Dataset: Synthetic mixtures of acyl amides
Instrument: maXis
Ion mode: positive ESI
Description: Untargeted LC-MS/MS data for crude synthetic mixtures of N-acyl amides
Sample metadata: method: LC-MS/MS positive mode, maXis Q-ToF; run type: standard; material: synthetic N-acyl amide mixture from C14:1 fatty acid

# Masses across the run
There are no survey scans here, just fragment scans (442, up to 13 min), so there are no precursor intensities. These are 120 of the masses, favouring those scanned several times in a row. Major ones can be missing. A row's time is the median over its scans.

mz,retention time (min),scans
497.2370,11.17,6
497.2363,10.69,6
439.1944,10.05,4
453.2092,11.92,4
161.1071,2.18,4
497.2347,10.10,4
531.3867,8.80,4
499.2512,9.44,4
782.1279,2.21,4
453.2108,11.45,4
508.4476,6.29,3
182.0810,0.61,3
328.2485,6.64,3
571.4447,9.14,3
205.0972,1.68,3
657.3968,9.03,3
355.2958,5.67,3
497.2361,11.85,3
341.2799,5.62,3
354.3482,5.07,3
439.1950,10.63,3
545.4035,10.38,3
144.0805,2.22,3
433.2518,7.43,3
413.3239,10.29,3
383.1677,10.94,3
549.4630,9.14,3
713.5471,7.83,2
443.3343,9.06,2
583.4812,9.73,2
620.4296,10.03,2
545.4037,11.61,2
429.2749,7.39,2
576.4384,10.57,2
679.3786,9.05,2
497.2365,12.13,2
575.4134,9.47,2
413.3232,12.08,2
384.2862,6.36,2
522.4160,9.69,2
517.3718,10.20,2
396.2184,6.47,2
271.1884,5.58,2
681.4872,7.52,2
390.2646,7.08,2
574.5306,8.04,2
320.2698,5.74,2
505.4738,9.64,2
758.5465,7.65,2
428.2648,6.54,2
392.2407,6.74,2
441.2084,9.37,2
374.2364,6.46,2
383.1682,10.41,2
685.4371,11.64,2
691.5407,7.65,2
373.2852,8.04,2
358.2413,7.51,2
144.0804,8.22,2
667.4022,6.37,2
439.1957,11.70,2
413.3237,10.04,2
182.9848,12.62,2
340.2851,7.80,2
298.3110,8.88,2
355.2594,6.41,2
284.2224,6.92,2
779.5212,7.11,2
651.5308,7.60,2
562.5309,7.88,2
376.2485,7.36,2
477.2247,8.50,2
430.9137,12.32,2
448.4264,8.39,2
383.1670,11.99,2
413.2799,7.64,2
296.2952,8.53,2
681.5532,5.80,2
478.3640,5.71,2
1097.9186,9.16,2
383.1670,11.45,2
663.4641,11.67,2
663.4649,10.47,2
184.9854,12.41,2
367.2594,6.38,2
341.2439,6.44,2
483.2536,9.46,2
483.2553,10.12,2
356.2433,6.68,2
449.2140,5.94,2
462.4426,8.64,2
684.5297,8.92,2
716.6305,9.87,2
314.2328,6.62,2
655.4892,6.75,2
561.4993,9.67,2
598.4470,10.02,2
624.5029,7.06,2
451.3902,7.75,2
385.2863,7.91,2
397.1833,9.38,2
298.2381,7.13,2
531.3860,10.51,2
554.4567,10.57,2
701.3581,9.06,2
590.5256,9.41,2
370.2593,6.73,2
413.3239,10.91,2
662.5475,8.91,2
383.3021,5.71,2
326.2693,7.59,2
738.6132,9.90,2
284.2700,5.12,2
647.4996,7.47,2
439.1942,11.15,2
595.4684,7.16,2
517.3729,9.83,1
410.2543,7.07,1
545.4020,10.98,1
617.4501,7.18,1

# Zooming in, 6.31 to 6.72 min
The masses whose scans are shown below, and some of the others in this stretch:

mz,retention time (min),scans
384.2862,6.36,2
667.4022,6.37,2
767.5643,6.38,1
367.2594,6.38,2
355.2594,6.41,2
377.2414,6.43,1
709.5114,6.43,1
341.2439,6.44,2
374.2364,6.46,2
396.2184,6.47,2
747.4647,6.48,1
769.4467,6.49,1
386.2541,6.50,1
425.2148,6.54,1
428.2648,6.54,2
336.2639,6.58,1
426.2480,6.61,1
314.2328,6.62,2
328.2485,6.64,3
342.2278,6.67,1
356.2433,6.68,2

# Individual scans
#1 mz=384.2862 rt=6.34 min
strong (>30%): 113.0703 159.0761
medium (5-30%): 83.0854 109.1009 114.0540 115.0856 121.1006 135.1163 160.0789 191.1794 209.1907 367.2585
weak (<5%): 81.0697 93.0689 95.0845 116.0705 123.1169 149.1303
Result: A weak lead: FA 14:1 amide of citrulline, C20H37N3O4, [M+H]+. Confidence 0.69.
Annotated peaks: 83.0854 = C6H11+; 93.0689 = C7H9+; 109.1009 = C8H13+; 113.0703 = C5H9N2O+; 114.0540 = C5H8NO2+; 115.0856 = C5H11N2O+; 121.1006 = C9H13+; 135.1163 = C10H15+; 159.0761 = C6H11N2O3+; 191.1794 = C14H23+; 367.2585 = C20H35N2O4+ (loss of NH3)

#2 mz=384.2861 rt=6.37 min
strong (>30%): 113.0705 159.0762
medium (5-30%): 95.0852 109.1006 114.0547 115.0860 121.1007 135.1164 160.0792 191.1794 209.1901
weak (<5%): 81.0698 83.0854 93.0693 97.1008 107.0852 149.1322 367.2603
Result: A weak lead: FA 14:1 amide of citrulline, C20H37N3O4, [M+H]+. Confidence 0.70.
Annotated peaks: 95.0852 = C7H11+; 109.1006 = C8H13+; 113.0705 = C5H9N2O+; 114.0547 = C5H8NO2+; 115.0860 = C5H11N2O+; 121.1007 = C9H13+; 135.1164 = C10H15+; 149.1322 = C11H17+; 159.0762 = C6H11N2O3+; 191.1794 = C14H23+; 209.1901 = C14H25O+

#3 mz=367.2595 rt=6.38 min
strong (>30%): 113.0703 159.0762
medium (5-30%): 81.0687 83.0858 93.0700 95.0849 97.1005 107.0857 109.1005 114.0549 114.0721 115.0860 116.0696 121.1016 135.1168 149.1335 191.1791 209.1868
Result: Comes out with scan 1, and together they fit one molecule, C20H37N3O4, as [M+H]+ there and [M+H-NH3]+ here. That would make the ion C20H35N2O4+.
Annotated peaks: 81.0687 = C6H9+; 83.0858 = C6H11+; 93.0700 = C7H9+; 95.0849 = C7H11+; 97.1005 = C7H13+; 107.0857 = C8H11+; 109.1005 = C8H13+; 113.0703 = C5H9N2O+; 114.0549 = C5H8NO2+; 121.1016 = C9H13+; 135.1168 = C10H15+; 159.0762 = C6H11N2O3+; 191.1791 = C14H23+

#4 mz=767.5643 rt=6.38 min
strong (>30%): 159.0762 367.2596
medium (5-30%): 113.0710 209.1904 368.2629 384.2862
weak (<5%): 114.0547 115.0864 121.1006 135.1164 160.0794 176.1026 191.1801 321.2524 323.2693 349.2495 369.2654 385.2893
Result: Appears at about the same time as scan 1, and together they fit one molecule, C20H37N3O4, as [M+H]+ there and [2M+H]+ here. A weak lead: FA 14:1 amide of citrulline, C20H37N3O4, [2M+H]+. Another ion of the same compound would help confirm this. Confidence 0.59.
Annotated peaks: 113.0710 = C5H9N2O+; 159.0762 = C6H11N2O3+; 209.1904 = C14H25O+

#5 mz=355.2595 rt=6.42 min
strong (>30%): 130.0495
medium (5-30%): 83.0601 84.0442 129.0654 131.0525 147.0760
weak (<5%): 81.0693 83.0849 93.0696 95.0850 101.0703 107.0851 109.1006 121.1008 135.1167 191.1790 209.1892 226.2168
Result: The ion is C19H35N2O4+. Confidence 1.00. Class: Carboxylic acids and derivatives.
Annotated peaks: 83.0601 = C4H7N2+; 84.0442 = C4H6NO+; 101.0703 = C4H9N2O+; 121.1008 = C9H13+; 129.0654 = C5H9N2O2+; 130.0495 = C5H8NO3+; 147.0760 = C5H11N2O3+

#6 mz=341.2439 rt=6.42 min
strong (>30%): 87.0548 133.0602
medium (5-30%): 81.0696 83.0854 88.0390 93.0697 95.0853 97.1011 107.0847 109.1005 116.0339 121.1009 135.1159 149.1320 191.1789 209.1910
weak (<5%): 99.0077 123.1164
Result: Likely formula C18H32N2O4 ([M+H]+, ion C18H33N2O4+). Confidence 0.89. Class: Carboxylic acids and derivatives.
Annotated peaks: 81.0696 = C6H9+; 83.0854 = C6H11+; 87.0548 = C3H7N2O+; 88.0390 = C3H6NO2+; 93.0697 = C7H9+; 95.0853 = C7H11+; 97.1011 = C7H13+; 99.0077 = C4H3O3+; 107.0847 = C8H11+; 109.1005 = C8H13+; 116.0339 = C4H6NO3+; 121.1009 = C9H13+; 123.1164 = C9H15+; 133.0602 = C4H9N2O3+; 135.1159 = C10H15+; 149.1320 = C11H17+; 191.1789 = C14H23+

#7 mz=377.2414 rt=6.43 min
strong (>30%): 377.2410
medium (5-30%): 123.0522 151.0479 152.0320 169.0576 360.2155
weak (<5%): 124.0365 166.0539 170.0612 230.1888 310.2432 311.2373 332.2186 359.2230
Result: A weak lead: FA 14:1 amide of glutamine, C19H34N2O4, [M+Na]+. Confidence 0.57.
Annotated peaks: 124.0365 = C4H7NNaO2+; 151.0479 = C5H8N2NaO2+; 152.0320 = C5H7NNaO3+; 169.0576 = C5H10N2NaO3+; 230.1888 = C16H24N+; 332.2186 = C18H31NNaO3+ (loss of CH3NO); 377.2410 = precursor

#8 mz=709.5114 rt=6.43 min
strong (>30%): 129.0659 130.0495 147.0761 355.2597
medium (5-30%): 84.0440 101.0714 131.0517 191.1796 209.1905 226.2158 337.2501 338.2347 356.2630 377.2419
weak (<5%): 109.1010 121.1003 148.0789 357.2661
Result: Comes out with scan 7, and the two masses fit one molecule, C19H34N2O4, as [M+Na]+ there and [2M+H]+ here. So this ion is probably C38H69N4O8+.
Annotated peaks: 84.0440 = C4H6NO+; 101.0714 = C4H9N2O+; 129.0659 = C5H9N2O2+; 130.0495 = C5H8NO3+; 147.0761 = C5H11N2O3+; 191.1796 = C14H23+; 226.2158 = C14H28NO+; 355.2597 = C19H35N2O4+; 377.2419 = C21H33N2O4+

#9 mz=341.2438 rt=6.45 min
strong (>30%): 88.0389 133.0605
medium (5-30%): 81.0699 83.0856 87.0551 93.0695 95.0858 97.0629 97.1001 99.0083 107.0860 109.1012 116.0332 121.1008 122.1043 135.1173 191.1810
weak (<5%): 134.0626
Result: A weak lead: FA 14:1 amide of asparagine, C18H32N2O4, [M+H]+. Confidence 0.55.
Annotated peaks: 81.0699 = C6H9+; 83.0856 = C6H11+; 87.0551 = C3H7N2O+; 88.0389 = C3H6NO2+; 93.0695 = C7H9+; 95.0858 = C7H11+; 97.1001 = C7H13+; 99.0083 = C4H3O3+; 107.0860 = C8H11+; 109.1012 = C8H13+; 116.0332 = C4H6NO3+; 121.1008 = C9H13+; 133.0605 = C4H9N2O3+; 135.1173 = C10H15+

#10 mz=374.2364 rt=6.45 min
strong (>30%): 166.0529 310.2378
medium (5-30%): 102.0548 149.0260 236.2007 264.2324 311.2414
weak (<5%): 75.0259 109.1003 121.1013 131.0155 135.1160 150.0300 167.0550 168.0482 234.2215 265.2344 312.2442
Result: The ion is C19H36NO4S+. Confidence 0.99. Class: Carboxylic acids and derivatives.
Annotated peaks: 102.0548 = C4H8NO2+; 149.0260 = C5H9O3S+; 166.0529 = C5H12NO3S+; 236.2007 = C15H26NO+; 264.2324 = C17H30NO+; 310.2378 = C18H32NO3+ (loss of CH4OS)

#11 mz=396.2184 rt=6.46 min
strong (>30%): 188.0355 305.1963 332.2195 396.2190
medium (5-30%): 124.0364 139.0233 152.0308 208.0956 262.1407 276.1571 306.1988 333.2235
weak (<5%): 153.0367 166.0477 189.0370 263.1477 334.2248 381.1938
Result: Likely formula C19H35NO4S ([M+Na]+, ion C19H35NNaO4S+). Confidence 0.94. Class: Carboxylic acids and derivatives.
Annotated peaks: 124.0364 = C4H7NNaO2+; 152.0308 = C5H7NNaO3+; 166.0477 = C6H9NNaO3+; 188.0355 = C5H11NNaO3S+; 208.0956 = C11H14NO3+; 262.1407 = C13H21NNaO3+; 276.1571 = C14H23NNaO3+; 332.2195 = C18H31NNaO3+ (loss of CH4OS); 396.2190 = precursor

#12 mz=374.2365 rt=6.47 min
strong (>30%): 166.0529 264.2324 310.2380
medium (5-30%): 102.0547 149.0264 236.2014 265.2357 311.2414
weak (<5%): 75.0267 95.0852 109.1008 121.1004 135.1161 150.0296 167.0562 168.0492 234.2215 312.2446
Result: Comes out with scan 11, and together they fit one molecule, C19H35NO4S, as [M+Na]+ there and [M+H]+ here. The ion is then C19H36NO4S+.
Annotated peaks: 102.0547 = C4H8NO2+; 149.0264 = C5H9O3S+; 166.0529 = C5H12NO3S+; 234.2215 = C16H28N+; 236.2014 = C15H26NO+; 264.2324 = C17H30NO+; 310.2380 = C18H32NO3+ (loss of CH4OS)

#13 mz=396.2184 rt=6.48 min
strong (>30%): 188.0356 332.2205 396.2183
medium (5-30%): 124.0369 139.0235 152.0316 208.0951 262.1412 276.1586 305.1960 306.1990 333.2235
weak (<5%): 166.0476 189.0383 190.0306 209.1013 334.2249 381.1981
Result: Likely formula C19H35NO4S ([M+Na]+, ion C19H35NNaO4S+). Confidence 0.90. Class: Carboxylic acids and derivatives. Another ion of the same compound would help confirm this.
Annotated peaks: 124.0369 = C4H7NNaO2+; 152.0316 = C5H7NNaO3+; 166.0476 = C6H9NNaO3+; 188.0356 = C5H11NNaO3S+; 262.1412 = C13H21NNaO3+; 396.2183 = precursor

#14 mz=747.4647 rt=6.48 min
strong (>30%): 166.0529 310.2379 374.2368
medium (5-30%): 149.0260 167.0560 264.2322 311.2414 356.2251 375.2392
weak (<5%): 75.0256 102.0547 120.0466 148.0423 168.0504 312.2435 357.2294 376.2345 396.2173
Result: Appears at about the same time as scan 11, and the two masses fit one molecule, C19H35NO4S, as [M+Na]+ there and [2M+H]+ here. That would make the ion C38H71N2O8S2+.
Annotated peaks: 149.0260 = C5H9O3S+; 166.0529 = C5H12NO3S+; 264.2322 = C17H30NO+; 310.2379 = C18H32NO3+; 374.2368 = C22H34N2OS+•

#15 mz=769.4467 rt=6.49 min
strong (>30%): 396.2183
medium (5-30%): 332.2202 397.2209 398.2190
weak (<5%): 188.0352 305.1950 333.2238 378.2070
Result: Comes out with scan 11, and together they fit one molecule, C19H35NO4S, as [M+Na]+ there and [2M+Na]+ here. The ion is then C38H70N2NaO8S2+.

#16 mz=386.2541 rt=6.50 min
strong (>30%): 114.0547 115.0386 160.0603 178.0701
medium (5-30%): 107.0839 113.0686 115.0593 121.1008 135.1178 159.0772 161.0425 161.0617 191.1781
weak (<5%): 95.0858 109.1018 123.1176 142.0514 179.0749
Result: The ion is C20H36NO6+. Confidence 0.98.
Annotated peaks: 114.0547 = C5H8NO2+; 115.0386 = C5H7O3+; 121.1008 = C9H13+; 160.0603 = C6H10NO4+; 178.0701 = C6H12NO5+; 191.1781 = C14H23+

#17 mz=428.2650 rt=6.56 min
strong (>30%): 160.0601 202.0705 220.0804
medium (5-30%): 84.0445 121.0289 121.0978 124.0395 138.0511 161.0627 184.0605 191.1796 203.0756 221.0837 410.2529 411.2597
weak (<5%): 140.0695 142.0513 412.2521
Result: Precursor loses H2O to 410.2529. Low-mass fragments fit 124.0395 C6H6NO2+, 84.0445 C4H6NO+.

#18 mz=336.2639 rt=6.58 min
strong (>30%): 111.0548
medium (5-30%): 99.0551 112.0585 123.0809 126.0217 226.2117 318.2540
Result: Best ion formula, uncertain: C19H34N3O2+. Confidence 0.72.
Annotated peaks: 99.0551 = C4H7N2O+; 111.0548 = C5H7N2O+; 123.0809 = C8H11O+; 318.2540 = C19H32N3O+ (loss of H2O)

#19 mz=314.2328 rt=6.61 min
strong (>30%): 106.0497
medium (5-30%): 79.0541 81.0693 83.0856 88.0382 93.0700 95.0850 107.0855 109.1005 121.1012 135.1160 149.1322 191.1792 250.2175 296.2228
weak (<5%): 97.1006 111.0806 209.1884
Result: The ion is C17H32NO4+. Confidence 1.00. Class: Carboxylic acids and derivatives.
Annotated peaks: 79.0541 = C6H7+; 81.0693 = C6H9+; 83.0856 = C6H11+; 88.0382 = C3H6NO2+; 93.0700 = C7H9+; 95.0850 = C7H11+; 97.1006 = C7H13+; 106.0497 = C3H8NO3+; 107.0855 = C8H11+; 109.1005 = C8H13+; 121.1012 = C9H13+; 135.1160 = C10H15+; 149.1322 = C11H17+; 191.1792 = C14H23+

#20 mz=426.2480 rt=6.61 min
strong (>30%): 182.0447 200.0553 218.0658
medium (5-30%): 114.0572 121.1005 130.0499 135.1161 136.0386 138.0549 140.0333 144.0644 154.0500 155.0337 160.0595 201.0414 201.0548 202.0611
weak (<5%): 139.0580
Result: Best ion formula, uncertain: C22H36NO7+. This spectrum alone may not be enough to confirm it. Confidence 0.65.
Annotated peaks: 121.1005 = C9H13+; 135.1161 = C10H15+; 154.0500 = C7H8NO3+; 155.0337 = C7H7O4+; 160.0595 = C6H10NO4+; 182.0447 = C8H8NO4+; 200.0553 = C8H10NO5+; 201.0548 = C12H9O3+; 218.0658 = C8H12NO6+

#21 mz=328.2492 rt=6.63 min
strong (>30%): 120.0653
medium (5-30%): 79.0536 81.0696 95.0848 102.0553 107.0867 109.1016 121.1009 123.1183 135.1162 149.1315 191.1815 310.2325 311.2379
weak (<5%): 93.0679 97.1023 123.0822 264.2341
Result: The ion is C18H34NO4+. Confidence 0.99. Class: Carboxylic acids and derivatives.
Annotated peaks: 79.0536 = C6H7+; 81.0696 = C6H9+; 95.0848 = C7H11+; 102.0553 = C4H8NO2+; 109.1016 = C8H13+; 120.0653 = C4H10NO3+; 121.1009 = C9H13+; 135.1162 = C10H15+; 149.1315 = C11H17+

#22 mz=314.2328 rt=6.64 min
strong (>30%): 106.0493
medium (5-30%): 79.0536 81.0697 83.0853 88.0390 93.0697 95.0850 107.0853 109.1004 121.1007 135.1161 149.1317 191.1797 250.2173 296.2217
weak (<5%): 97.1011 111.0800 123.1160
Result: The ion is C17H32NO4+. Confidence 1.00. Class: Carboxylic acids and derivatives.
Annotated peaks: 79.0536 = C6H7+; 81.0697 = C6H9+; 83.0853 = C6H11+; 88.0390 = C3H6NO2+; 93.0697 = C7H9+; 95.0850 = C7H11+; 106.0493 = C3H8NO3+; 107.0853 = C8H11+; 109.1004 = C8H13+; 121.1007 = C9H13+; 123.1160 = C9H15+; 135.1161 = C10H15+; 149.1317 = C11H17+; 191.1797 = C14H23+; 296.2217 = C17H30NO3+ (loss of H2O)

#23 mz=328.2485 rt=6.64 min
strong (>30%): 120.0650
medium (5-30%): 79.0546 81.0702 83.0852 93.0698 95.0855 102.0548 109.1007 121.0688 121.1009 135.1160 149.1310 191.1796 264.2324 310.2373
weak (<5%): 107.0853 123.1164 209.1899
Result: The ion is C18H34NO4+. Confidence 0.99. Class: Carboxylic acids and derivatives.
Annotated peaks: 79.0546 = C6H7+; 81.0702 = C6H9+; 83.0852 = C6H11+; 93.0698 = C7H9+; 95.0855 = C7H11+; 102.0548 = C4H8NO2+; 107.0853 = C8H11+; 109.1007 = C8H13+; 120.0650 = C4H10NO3+; 121.1009 = C9H13+; 135.1160 = C10H15+; 191.1796 = C14H23+; 264.2324 = C17H30NO+ (loss of CH2O2 + H2O); 310.2373 = C18H32NO3+ (loss of H2O)

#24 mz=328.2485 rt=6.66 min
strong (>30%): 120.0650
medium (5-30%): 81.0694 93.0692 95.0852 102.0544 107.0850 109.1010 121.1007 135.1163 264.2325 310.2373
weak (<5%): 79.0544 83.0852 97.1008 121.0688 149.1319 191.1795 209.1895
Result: The ion is C18H34NO4+. Confidence 0.99. Class: Carboxylic acids and derivatives.
Annotated peaks: 79.0544 = C6H7+; 81.0694 = C6H9+; 83.0852 = C6H11+; 93.0692 = C7H9+; 95.0852 = C7H11+; 102.0544 = C4H8NO2+; 107.0850 = C8H11+; 109.1010 = C8H13+; 120.0650 = C4H10NO3+; 121.1007 = C9H13+; 135.1163 = C10H15+; 191.1795 = C14H23+; 264.2325 = C17H30NO+ (loss of CH2O2 + H2O); 310.2373 = C18H32NO3+ (loss of H2O)

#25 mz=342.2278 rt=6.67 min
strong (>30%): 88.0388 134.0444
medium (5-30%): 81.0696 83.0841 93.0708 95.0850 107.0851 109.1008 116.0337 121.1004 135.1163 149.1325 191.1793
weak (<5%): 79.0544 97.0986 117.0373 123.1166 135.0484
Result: Likely formula C18H31NO5 ([M+H]+, ion C18H32NO5+). Confidence 0.95. Class: Carboxylic acids and derivatives.
Annotated peaks: 81.0696 = C6H9+; 88.0388 = C3H6NO2+; 95.0850 = C7H11+; 107.0851 = C8H11+; 109.1008 = C8H13+; 116.0337 = C4H6NO3+; 121.1004 = C9H13+; 134.0444 = C4H8NO4+; 135.1163 = C10H15+; 149.1325 = C11H17+; 191.1793 = C14H23+

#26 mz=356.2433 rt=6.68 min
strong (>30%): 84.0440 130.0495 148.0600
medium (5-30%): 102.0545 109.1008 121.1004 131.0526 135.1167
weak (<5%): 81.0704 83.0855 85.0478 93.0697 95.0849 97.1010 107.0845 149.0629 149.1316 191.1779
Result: A weak lead: FA 14:1 amide of glutamic acid, C19H33NO5, [M+H]+. Confidence 0.68.
Annotated peaks: 84.0440 = C4H6NO+; 93.0697 = C7H9+; 95.0849 = C7H11+; 102.0545 = C4H8NO2+; 107.0845 = C8H11+; 109.1008 = C8H13+; 121.1004 = C9H13+; 130.0495 = C5H8NO3+; 135.1167 = C10H15+; 148.0600 = C5H10NO4+

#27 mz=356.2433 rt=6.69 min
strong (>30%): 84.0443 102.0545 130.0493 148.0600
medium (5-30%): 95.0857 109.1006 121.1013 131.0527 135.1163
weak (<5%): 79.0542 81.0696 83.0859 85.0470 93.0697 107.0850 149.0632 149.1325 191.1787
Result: A weak lead: FA 14:1 amide of glutamic acid, C19H33NO5, [M+H]+. Confidence 0.68.
Annotated peaks: 83.0859 = C6H11+; 84.0443 = C4H6NO+; 95.0857 = C7H11+; 102.0545 = C4H8NO2+; 109.1006 = C8H13+; 121.1013 = C9H13+; 130.0493 = C5H8NO3+; 135.1163 = C10H15+; 148.0600 = C5H10NO4+

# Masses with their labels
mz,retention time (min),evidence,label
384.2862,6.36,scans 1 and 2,"tentatively FA 14:1 amide of citrulline, C20H37N3O4 [M+H]+"
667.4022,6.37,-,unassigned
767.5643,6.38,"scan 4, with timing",probably [2M+H]+ of the molecule that gives 384.2862 (tentatively FA 14:1 amide of citrulline)
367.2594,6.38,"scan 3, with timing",probably [M+H-NH3]+ of the molecule that gives 384.2862 (tentatively FA 14:1 amide of citrulline)
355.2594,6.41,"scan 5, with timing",probably [M+H]+ of the molecule that gives 377.2414 (tentatively FA 14:1 amide of glutamine)
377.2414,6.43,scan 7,"tentatively FA 14:1 amide of glutamine, C19H34N2O4 [M+Na]+"
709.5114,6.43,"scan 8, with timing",probably [2M+H]+ of the molecule that gives 377.2414 (tentatively FA 14:1 amide of glutamine)
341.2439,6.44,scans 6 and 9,"tentatively FA 14:1 amide of asparagine, C18H32N2O4 [M+H]+"
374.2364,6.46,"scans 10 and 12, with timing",probably [M+H]+ of the molecule that gives 396.2184 (C19H35NO4S)
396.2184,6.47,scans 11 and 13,probably C19H35NO4S [M+Na]+
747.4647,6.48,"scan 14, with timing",probably [2M+H]+ of the molecule that gives 396.2184 (C19H35NO4S)
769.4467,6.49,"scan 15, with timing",probably [2M+Na]+ of the molecule that gives 396.2184 (C19H35NO4S)
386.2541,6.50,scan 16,C20H36NO6+
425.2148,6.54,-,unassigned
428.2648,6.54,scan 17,unassigned
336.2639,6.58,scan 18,tentatively C19H34N3O2+
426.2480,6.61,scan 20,tentatively C22H36NO7+
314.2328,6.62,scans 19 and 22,C17H32NO4+
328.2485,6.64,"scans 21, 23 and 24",C18H34NO4+
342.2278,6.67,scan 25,probably C18H31NO5 [M+H]+
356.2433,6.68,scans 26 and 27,"tentatively FA 14:1 amide of glutamic acid, C19H33NO5 [M+H]+"

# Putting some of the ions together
- At 6.36 min, 3 masses probably come from one molecule, tentatively FA 14:1 amide of citrulline (C20H37N3O4): 384.2862 [M+H]+, 767.5643 [2M+H]+ and 367.2594 [M+H-NH3]+.
- At 6.43 min, 3 masses probably come from one molecule, tentatively FA 14:1 amide of glutamine (C19H34N2O4): 377.2414 [M+Na]+, 355.2594 [M+H]+ and 709.5114 [2M+H]+.
- At 6.47 min, 4 masses probably come from one molecule, C19H35NO4S: 396.2184 [M+Na]+, 374.2364 [M+H]+, 747.4647 [2M+H]+ and 769.4467 [2M+Na]+.